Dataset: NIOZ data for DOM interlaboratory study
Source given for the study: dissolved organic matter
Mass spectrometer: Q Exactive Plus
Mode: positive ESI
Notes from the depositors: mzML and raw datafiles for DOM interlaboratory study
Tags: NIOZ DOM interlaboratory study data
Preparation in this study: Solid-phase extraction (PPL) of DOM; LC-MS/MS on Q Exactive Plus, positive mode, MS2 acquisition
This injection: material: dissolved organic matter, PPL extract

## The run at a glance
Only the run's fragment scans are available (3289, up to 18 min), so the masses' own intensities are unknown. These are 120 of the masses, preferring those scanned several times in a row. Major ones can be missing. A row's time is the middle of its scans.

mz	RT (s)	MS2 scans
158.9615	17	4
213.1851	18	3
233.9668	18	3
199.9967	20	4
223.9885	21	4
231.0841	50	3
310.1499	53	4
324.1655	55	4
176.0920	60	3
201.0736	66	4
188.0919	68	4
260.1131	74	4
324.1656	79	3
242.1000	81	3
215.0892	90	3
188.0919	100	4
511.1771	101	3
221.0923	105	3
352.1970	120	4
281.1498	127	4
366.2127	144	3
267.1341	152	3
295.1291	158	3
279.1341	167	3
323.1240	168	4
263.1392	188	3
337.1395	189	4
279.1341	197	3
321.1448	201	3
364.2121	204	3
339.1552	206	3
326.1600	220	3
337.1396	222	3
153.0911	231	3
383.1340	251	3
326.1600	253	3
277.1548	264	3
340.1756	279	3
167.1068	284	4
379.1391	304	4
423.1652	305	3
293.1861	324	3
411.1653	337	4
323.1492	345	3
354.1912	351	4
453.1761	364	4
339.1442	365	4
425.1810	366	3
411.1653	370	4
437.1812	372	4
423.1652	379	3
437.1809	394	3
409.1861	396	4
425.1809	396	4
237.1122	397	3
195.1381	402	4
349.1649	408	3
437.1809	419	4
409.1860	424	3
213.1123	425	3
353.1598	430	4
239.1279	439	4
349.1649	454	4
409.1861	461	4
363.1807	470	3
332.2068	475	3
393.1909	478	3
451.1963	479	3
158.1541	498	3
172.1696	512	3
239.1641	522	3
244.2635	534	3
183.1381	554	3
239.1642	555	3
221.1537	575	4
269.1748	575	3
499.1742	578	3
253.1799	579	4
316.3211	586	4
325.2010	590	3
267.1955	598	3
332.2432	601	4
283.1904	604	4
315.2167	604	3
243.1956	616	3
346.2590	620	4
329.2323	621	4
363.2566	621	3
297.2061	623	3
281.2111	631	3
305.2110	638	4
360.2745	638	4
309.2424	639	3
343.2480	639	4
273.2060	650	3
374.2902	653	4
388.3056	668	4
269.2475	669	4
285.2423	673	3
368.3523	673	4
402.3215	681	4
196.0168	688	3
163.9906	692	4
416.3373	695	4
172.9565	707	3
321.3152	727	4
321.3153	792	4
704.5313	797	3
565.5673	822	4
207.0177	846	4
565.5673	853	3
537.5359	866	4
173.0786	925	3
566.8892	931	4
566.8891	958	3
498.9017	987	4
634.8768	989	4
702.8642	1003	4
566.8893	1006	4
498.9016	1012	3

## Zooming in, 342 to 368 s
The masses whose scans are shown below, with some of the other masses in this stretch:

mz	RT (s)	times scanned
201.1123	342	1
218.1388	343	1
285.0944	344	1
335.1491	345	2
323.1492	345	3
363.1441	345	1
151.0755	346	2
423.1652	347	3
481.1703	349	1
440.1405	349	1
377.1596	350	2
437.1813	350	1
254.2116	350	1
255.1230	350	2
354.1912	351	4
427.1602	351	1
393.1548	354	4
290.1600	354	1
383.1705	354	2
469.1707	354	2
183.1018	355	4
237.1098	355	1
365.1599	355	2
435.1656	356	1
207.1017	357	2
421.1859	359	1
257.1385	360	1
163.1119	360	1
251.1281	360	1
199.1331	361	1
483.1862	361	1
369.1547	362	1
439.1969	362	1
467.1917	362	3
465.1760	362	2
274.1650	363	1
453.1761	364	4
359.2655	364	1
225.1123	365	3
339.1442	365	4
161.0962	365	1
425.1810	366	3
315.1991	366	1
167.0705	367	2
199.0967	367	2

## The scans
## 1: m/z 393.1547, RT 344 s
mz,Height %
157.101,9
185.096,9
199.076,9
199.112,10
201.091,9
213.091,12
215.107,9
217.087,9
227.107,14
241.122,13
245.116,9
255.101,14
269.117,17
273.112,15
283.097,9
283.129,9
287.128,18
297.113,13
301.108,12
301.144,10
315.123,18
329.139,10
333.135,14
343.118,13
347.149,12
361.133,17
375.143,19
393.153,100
Ion C20H25O8+, likely [M+H]+ of C20H24O8; structure open.
Fragment ions:
393.153 = precursor
343.118 = C19H19O6+
333.135 = C18H21O6+
329.139 = C19H21O5+
315.123 = C18H19O5+
301.144 = C18H21O4+
301.108 = C17H17O5+
297.113 = C18H17O4+
287.128 = C17H19O4+
283.097 = C17H15O4+
273.112 = C16H17O4+
241.122 = C16H17O2+
227.107 = C15H15O2+
217.087 = C13H13O3+
215.107 = C14H15O2+
213.091 = C14H13O2+
201.091 = C13H13O2+
199.112 = C14H15O+
199.076 = C13H11O2+
185.096 = C13H13O+
157.101 = C12H13+

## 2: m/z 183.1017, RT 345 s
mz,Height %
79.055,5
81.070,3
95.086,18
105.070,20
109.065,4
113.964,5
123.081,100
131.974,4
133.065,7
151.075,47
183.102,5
The ion is C10H15O3+.
Fragment ions:
183.102 = precursor
151.075 = C9H11O2+
133.065 = C9H9O+
123.081 = C8H11O+
109.065 = C7H9O+
105.070 = C8H9+
95.086 = C7H11+
79.055 = C6H7+

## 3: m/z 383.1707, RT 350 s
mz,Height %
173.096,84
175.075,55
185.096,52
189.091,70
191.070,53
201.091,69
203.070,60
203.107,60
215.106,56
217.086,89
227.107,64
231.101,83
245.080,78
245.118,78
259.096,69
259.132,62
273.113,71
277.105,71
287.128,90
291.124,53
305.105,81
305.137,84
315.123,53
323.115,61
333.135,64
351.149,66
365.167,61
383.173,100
Ion C19H27O8+, likely [M+H]+ of C19H26O8; structure open.
Fragment ions:
383.173 = precursor
333.135 = C18H21O6+
315.123 = C18H19O5+
291.124 = C16H19O5+
273.113 = C16H17O4+
245.118 = C15H17O3+
217.086 = C13H13O3+
203.107 = C13H15O2+
203.070 = C12H11O3+
201.091 = C13H13O2+
191.070 = C11H11O3+
189.091 = C12H13O2+
185.096 = C13H13O+
175.075 = C11H11O2+
173.096 = C12H13O+

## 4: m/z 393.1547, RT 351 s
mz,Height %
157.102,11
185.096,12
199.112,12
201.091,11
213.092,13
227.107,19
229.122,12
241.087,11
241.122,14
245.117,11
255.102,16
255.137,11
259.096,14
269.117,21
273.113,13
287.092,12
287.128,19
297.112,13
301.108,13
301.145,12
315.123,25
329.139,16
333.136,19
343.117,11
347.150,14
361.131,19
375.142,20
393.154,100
Ion C20H25O8+, likely [M+H]+ of C20H24O8; structure open.
Fragment ions:
393.154 = precursor
347.150 = C19H23O6+
329.139 = C19H21O5+
315.123 = C18H19O5+
301.145 = C18H21O4+
301.108 = C17H17O5+
287.092 = C16H15O5+
273.113 = C16H17O4+
269.117 = C17H17O3+
259.096 = C15H15O4+
255.102 = C16H15O3+
241.087 = C15H13O3+
227.107 = C15H15O2+
213.092 = C14H13O2+
201.091 = C13H13O2+
199.112 = C14H15O+
185.096 = C13H13O+
157.102 = C12H13+

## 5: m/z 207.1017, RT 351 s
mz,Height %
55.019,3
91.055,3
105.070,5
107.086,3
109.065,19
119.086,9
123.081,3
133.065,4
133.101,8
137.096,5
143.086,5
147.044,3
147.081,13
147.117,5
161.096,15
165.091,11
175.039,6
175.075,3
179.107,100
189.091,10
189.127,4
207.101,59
The ion is C12H15O3+.
Fragment ions:
207.101 = precursor
189.091 = C12H13O2+
179.107 = C11H15O2+
165.091 = C10H13O2+
161.096 = C11H13O+
147.081 = C10H11O+
143.086 = C11H11+
137.096 = C9H13O+
133.101 = C10H13+
119.086 = C9H11+
109.065 = C7H9O+
105.070 = C8H9+

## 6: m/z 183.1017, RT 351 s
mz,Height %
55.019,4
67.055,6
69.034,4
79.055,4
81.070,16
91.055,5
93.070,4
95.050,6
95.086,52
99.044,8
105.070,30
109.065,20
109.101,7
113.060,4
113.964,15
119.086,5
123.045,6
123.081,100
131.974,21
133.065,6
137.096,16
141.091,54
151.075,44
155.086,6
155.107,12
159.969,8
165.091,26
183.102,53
The ion is C10H15O3+.
Fragment ions:
183.102 = precursor
165.091 = C10H13O2+
155.107 = C9H15O2+
151.075 = C9H11O2+
141.091 = C8H13O2+
137.096 = C9H13O+
133.065 = C9H9O+
123.081 = C8H11O+
123.045 = C7H7O2+
119.086 = C9H11+
113.060 = C6H9O2+
109.101 = C8H13+
109.065 = C7H9O+
105.070 = C8H9+
99.044 = C5H7O2+
95.086 = C7H11+
95.050 = C6H7O+
93.070 = C7H9+
91.055 = C7H7+
81.070 = C6H9+
79.055 = C6H7+
69.034 = C4H5O+
67.055 = C5H7+
55.019 = C3H3O+

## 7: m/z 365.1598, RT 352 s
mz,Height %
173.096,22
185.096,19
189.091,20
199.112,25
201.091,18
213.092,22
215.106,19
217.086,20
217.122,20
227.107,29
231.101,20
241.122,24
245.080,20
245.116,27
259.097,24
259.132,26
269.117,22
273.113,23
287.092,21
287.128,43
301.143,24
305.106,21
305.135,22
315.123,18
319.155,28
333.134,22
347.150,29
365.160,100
Ion C19H25O7+, likely [M+H]+ of C19H24O7; structure open.
Fragment ions:
365.160 = precursor
347.150 = C19H23O6+
333.134 = C18H21O6+
319.155 = C18H23O5+
315.123 = C18H19O5+
287.128 = C17H19O4+
287.092 = C16H15O5+
273.113 = C16H17O4+
269.117 = C17H17O3+
259.097 = C15H15O4+
241.122 = C16H17O2+
227.107 = C15H15O2+
217.122 = C14H17O2+
217.086 = C13H13O3+
215.106 = C14H15O2+
213.092 = C14H13O2+
201.091 = C13H13O2+
199.112 = C14H15O+
189.091 = C12H13O2+
185.096 = C13H13O+
173.096 = C12H13O+

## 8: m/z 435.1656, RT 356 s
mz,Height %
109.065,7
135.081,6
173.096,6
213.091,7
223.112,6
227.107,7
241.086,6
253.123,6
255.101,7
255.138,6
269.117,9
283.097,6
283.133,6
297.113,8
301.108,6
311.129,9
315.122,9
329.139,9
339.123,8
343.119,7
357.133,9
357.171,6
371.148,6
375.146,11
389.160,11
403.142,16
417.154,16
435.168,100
Ion C22H27O9+, likely [M+H]+ of C22H26O9; structure open.
Fragment ions:
435.168 = precursor
389.160 = C21H25O7+
357.171 = C21H25O5+
343.119 = C19H19O6+
329.139 = C19H21O5+
311.129 = C19H19O4+
301.108 = C17H17O5+
297.113 = C18H17O4+
283.097 = C17H15O4+
269.117 = C17H17O3+
255.138 = C17H19O2+
253.123 = C17H17O2+
241.086 = C15H13O3+
227.107 = C15H15O2+
223.112 = C16H15O+
213.091 = C14H13O2+
173.096 = C12H13O+
135.081 = C9H11O+
109.065 = C7H9O+

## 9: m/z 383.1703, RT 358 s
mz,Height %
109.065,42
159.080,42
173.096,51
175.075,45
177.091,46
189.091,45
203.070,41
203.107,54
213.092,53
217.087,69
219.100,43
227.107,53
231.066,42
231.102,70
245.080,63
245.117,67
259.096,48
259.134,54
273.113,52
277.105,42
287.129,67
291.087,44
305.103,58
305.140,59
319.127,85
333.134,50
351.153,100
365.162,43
Probably not a sample metabolite as such: calcium adduct ion, CaC14H30N3O5Na+.

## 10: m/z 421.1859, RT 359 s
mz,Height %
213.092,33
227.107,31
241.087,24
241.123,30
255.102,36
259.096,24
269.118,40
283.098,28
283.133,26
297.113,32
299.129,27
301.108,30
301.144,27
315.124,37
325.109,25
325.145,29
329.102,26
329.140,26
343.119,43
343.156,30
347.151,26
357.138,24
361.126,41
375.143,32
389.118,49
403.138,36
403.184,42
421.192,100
Ion C22H29O8+, likely [M+H]+ of C22H28O8; structure open.
Fragment ions:
421.192 = precursor
347.151 = C19H23O6+
343.156 = C20H23O5+
343.119 = C19H19O6+
329.140 = C19H21O5+
325.145 = C20H21O4+
325.109 = C19H17O5+
315.124 = C18H19O5+
301.144 = C18H21O4+
301.108 = C17H17O5+
299.129 = C18H19O4+
283.133 = C18H19O3+
269.118 = C17H17O3+
255.102 = C16H15O3+
241.123 = C16H17O2+
241.087 = C15H13O3+
227.107 = C15H15O2+
213.092 = C14H13O2+

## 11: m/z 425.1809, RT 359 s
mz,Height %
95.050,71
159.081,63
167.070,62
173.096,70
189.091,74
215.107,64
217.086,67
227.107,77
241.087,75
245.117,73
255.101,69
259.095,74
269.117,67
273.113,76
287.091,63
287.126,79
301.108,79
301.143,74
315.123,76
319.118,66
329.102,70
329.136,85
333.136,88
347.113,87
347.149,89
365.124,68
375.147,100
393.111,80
Ion C21H29O9+, likely [M+H]+ of C21H28O9; structure open.
Fragment ions:
365.124 = C18H21O8+
347.149 = C19H23O6+
347.113 = C18H19O7+
329.102 = C18H17O6+
319.118 = C17H19O6+
315.123 = C18H19O5+
273.113 = C16H17O4+
227.107 = C15H15O2+
217.086 = C13H13O3+
215.107 = C14H15O2+
189.091 = C12H13O2+
173.096 = C12H13O+
167.070 = C9H11O3+
159.081 = C11H11O+
95.050 = C6H7O+

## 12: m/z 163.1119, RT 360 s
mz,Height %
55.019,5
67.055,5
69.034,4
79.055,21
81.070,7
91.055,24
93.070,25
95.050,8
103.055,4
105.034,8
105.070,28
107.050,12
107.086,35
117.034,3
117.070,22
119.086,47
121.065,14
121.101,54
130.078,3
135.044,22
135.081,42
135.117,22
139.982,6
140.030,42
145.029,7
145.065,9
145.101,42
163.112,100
The ion is C11H15O+.
Fragment ions:
163.112 = precursor
145.101 = C11H13+
135.117 = C10H15+
135.081 = C9H11O+
121.101 = C9H13+
121.065 = C8H9O+
119.086 = C9H11+
117.070 = C9H9+
107.086 = C8H11+
107.050 = C7H7O+
105.070 = C8H9+
105.034 = C7H5O+
103.055 = C8H7+
95.050 = C6H7O+
93.070 = C7H9+
91.055 = C7H7+
81.070 = C6H9+
79.055 = C6H7+
69.034 = C4H5O+
67.055 = C5H7+
55.019 = C3H3O+

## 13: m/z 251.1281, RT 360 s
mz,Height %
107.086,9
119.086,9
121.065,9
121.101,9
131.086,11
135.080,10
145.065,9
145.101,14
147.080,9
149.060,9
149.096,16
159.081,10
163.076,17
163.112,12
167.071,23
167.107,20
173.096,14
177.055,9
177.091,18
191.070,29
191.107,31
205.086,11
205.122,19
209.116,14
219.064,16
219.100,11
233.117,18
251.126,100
Precursor loses CH2O2 to 205.122, C2H6O to 205.086, C2H4O2 to 191.107, C5H8O4 to 119.086. Fragments with one fitting formula: 163.112 C11H15O+, 149.096 C10H13O+, 145.101 C11H13+, 145.065 C10H9O+, 135.080 C9H11O+, 131.086 C10H11+, 121.101 C9H13+, 121.065 C8H9O+, 119.086 C9H11+, 107.086 C8H11+. No confident formula. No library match.

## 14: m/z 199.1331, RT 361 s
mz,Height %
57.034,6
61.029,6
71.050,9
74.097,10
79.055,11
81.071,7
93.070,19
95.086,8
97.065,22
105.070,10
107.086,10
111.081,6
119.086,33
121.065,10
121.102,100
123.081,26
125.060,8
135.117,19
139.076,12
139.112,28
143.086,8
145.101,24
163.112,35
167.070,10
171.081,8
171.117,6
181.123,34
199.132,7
Ion C11H19O3+, likely [M+H]+ of C11H18O3; structure open.
Fragment ions:
199.132 = precursor
181.123 = C11H17O2+
163.112 = C11H15O+
145.101 = C11H13+
139.112 = C9H15O+
139.076 = C8H11O2+
135.117 = C10H15+
125.060 = C7H9O2+
123.081 = C8H11O+
121.102 = C9H13+
121.065 = C8H9O+
119.086 = C9H11+
111.081 = C7H11O+
107.086 = C8H11+
105.070 = C8H9+
97.065 = C6H9O+
95.086 = C7H11+
93.070 = C7H9+
81.071 = C6H9+
79.055 = C6H7+
71.050 = C4H7O+
61.029 = C2H5O2+
57.034 = C3H5O+

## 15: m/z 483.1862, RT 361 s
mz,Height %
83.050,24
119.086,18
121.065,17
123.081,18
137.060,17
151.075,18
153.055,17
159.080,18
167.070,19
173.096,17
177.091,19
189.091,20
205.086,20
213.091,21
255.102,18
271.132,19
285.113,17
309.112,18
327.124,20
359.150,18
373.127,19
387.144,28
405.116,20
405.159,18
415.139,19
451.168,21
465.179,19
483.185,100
Ion formula probably C23H31O11+. Another ion of the same compound would help confirm this.
Fragment ions:
483.185 = precursor
415.139 = C22H23O8+
359.150 = C20H23O6+
285.113 = C17H17O4+
255.102 = C16H15O3+
213.091 = C14H13O2+
205.086 = C12H13O3+
189.091 = C12H13O2+
177.091 = C11H13O2+
173.096 = C12H13O+
167.070 = C9H11O3+
159.080 = C11H11O+
153.055 = C8H9O3+
151.075 = C9H11O2+
137.060 = C8H9O2+
123.081 = C8H11O+
121.065 = C8H9O+
119.086 = C9H11+
83.050 = C5H7O+

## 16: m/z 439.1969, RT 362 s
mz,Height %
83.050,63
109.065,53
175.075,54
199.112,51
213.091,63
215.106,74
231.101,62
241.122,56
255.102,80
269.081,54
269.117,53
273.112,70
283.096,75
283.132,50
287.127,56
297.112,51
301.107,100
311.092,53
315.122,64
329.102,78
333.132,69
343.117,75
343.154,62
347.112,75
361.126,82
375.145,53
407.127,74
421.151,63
The ion is C22H31O9+. Another ion of the same compound would help confirm this.

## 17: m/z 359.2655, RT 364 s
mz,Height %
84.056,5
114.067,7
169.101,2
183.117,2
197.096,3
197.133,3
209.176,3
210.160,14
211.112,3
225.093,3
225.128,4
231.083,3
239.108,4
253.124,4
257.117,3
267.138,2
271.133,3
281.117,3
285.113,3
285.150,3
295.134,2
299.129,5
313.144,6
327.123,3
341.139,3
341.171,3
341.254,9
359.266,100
Fragments with one fitting formula: 114.067 C4H8N3O+, 84.056 C3H6N3+. No confident formula. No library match.

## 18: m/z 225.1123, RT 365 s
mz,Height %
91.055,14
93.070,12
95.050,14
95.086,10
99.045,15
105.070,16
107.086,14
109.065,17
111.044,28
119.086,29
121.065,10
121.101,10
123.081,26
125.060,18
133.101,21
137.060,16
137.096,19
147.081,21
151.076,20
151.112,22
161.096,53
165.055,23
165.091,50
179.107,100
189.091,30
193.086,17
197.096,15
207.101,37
The ion is C12H17O4+.
Fragment ions:
207.101 = C12H15O3+
193.086 = C11H13O3+
189.091 = C12H13O2+
179.107 = C11H15O2+
165.091 = C10H13O2+
165.055 = C9H9O3+
161.096 = C11H13O+
151.112 = C10H15O+
151.076 = C9H11O2+
147.081 = C10H11O+
137.096 = C9H13O+
137.060 = C8H9O2+
133.101 = C10H13+
125.060 = C7H9O2+
123.081 = C8H11O+
121.101 = C9H13+
121.065 = C8H9O+
119.086 = C9H11+
111.044 = C6H7O2+
109.065 = C7H9O+
107.086 = C8H11+
105.070 = C8H9+
99.045 = C5H7O2+
95.086 = C7H11+
95.050 = C6H7O+
93.070 = C7H9+
91.055 = C7H7+

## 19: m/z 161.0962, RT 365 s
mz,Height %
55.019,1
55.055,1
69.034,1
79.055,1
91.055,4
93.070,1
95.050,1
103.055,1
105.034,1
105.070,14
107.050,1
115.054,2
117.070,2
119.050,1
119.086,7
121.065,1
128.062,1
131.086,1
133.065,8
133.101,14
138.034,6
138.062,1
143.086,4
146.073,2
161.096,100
The ion is C11H13O+. May be an in-source fragment.
Fragment ions:
161.096 = precursor
146.073 = C10H10O+•
143.086 = C11H11+
133.101 = C10H13+
133.065 = C9H9O+
131.086 = C10H11+
128.062 = C10H8+•
119.086 = C9H11+
119.050 = C8H7O+
117.070 = C9H9+
115.054 = C9H7+
107.050 = C7H7O+
105.070 = C8H9+
105.034 = C7H5O+
103.055 = C8H7+
95.050 = C6H7O+
93.070 = C7H9+
91.055 = C7H7+
79.055 = C6H7+
69.034 = C4H5O+
55.055 = C4H7+
55.019 = C3H3O+

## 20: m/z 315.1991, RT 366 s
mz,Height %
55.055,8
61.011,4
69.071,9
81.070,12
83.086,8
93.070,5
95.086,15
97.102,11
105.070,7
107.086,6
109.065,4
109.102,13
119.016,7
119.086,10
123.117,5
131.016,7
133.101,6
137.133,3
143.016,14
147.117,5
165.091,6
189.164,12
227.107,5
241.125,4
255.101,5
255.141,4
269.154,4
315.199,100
Tentative formulas, best first: C17H31O3S+ 0.89. Under C17H31O3S+: fragments: 255.141 C14H23O2S+, 189.164 C14H21+, 165.091 C10H13O2+, 147.117 C11H15+, 143.016 C6H7O2S+, 137.133 C10H17+, 133.101 C10H13+, 131.016 C5H7O2S+, 123.117 C9H15+, 119.086 C9H11+, 119.016 C4H7O2S+, 109.102 C8H13+, 109.065 C7H9O+, 107.086 C8H11+, 105.070 C8H9+, 97.102 C7H13+, 95.086 C7H11+, 93.070 C7H9+, 83.086 C6H11+, 81.070 C6H9+, 69.071 C5H9+, 61.011 C2H5S+, 55.055 C4H7+. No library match.

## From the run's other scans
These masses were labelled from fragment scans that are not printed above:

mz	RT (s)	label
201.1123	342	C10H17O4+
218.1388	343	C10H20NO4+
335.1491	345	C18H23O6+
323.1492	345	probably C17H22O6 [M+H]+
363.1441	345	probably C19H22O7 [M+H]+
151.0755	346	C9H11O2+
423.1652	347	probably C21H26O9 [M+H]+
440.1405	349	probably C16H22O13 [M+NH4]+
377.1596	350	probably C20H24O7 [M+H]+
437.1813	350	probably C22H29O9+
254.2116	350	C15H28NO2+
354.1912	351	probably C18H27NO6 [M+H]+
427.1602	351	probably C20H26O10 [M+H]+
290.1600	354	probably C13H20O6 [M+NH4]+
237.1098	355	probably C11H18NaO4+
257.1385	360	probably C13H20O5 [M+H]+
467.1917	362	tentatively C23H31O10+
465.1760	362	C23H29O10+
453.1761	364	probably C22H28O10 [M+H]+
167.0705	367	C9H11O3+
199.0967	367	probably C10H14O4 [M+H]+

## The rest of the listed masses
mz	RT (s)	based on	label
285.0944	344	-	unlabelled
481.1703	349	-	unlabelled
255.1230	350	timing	probably [M+H-H2O]+ of the molecule that gives 290.1600 (C13H20O6)
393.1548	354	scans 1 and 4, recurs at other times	probably C20H24O8 [M+H]+ (perhaps background, or a peak's tail)
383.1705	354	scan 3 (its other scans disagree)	probably C19H26O8 [M+H]+
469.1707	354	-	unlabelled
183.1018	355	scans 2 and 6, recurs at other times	C10H15O3+ (perhaps background, or a peak's tail)
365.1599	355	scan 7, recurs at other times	probably C19H24O7 [M+H]+ (perhaps background, or a peak's tail)
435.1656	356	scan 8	probably C22H26O9 [M+H]+
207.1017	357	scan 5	C12H15O3+
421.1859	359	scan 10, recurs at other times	probably C22H28O8 [M+H]+ (perhaps background, or a peak's tail)
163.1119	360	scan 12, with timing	probably [M+H-2H2O]+ of the molecule that gives 199.1331 (C11H18O3)
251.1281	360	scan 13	unlabelled
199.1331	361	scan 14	probably C11H18O3 [M+H]+
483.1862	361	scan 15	tentatively C23H31O11+
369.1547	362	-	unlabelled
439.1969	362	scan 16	probably C22H31O9+
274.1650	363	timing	probably [M+NH4]+ of the molecule that gives 257.1385 (C13H20O5)
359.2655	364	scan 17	unlabelled
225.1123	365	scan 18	C12H17O4+
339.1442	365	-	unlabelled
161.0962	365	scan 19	C11H13O+
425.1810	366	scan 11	probably C21H28O9 [M+H]+
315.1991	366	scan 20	unlabelled

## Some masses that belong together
- At 354 s, 2 masses probably come from one molecule, C13H20O6: 290.1600 [M+NH4]+ and 255.1230 [M+H-H2O]+.
- At 360 s, 2 masses probably come from one molecule, C13H20O5: 257.1385 [M+H]+ and 274.1650 [M+NH4]+.
- At 361 s, 2 masses probably come from one molecule, C11H18O3: 199.1331 [M+H]+ and 163.1119 [M+H-2H2O]+.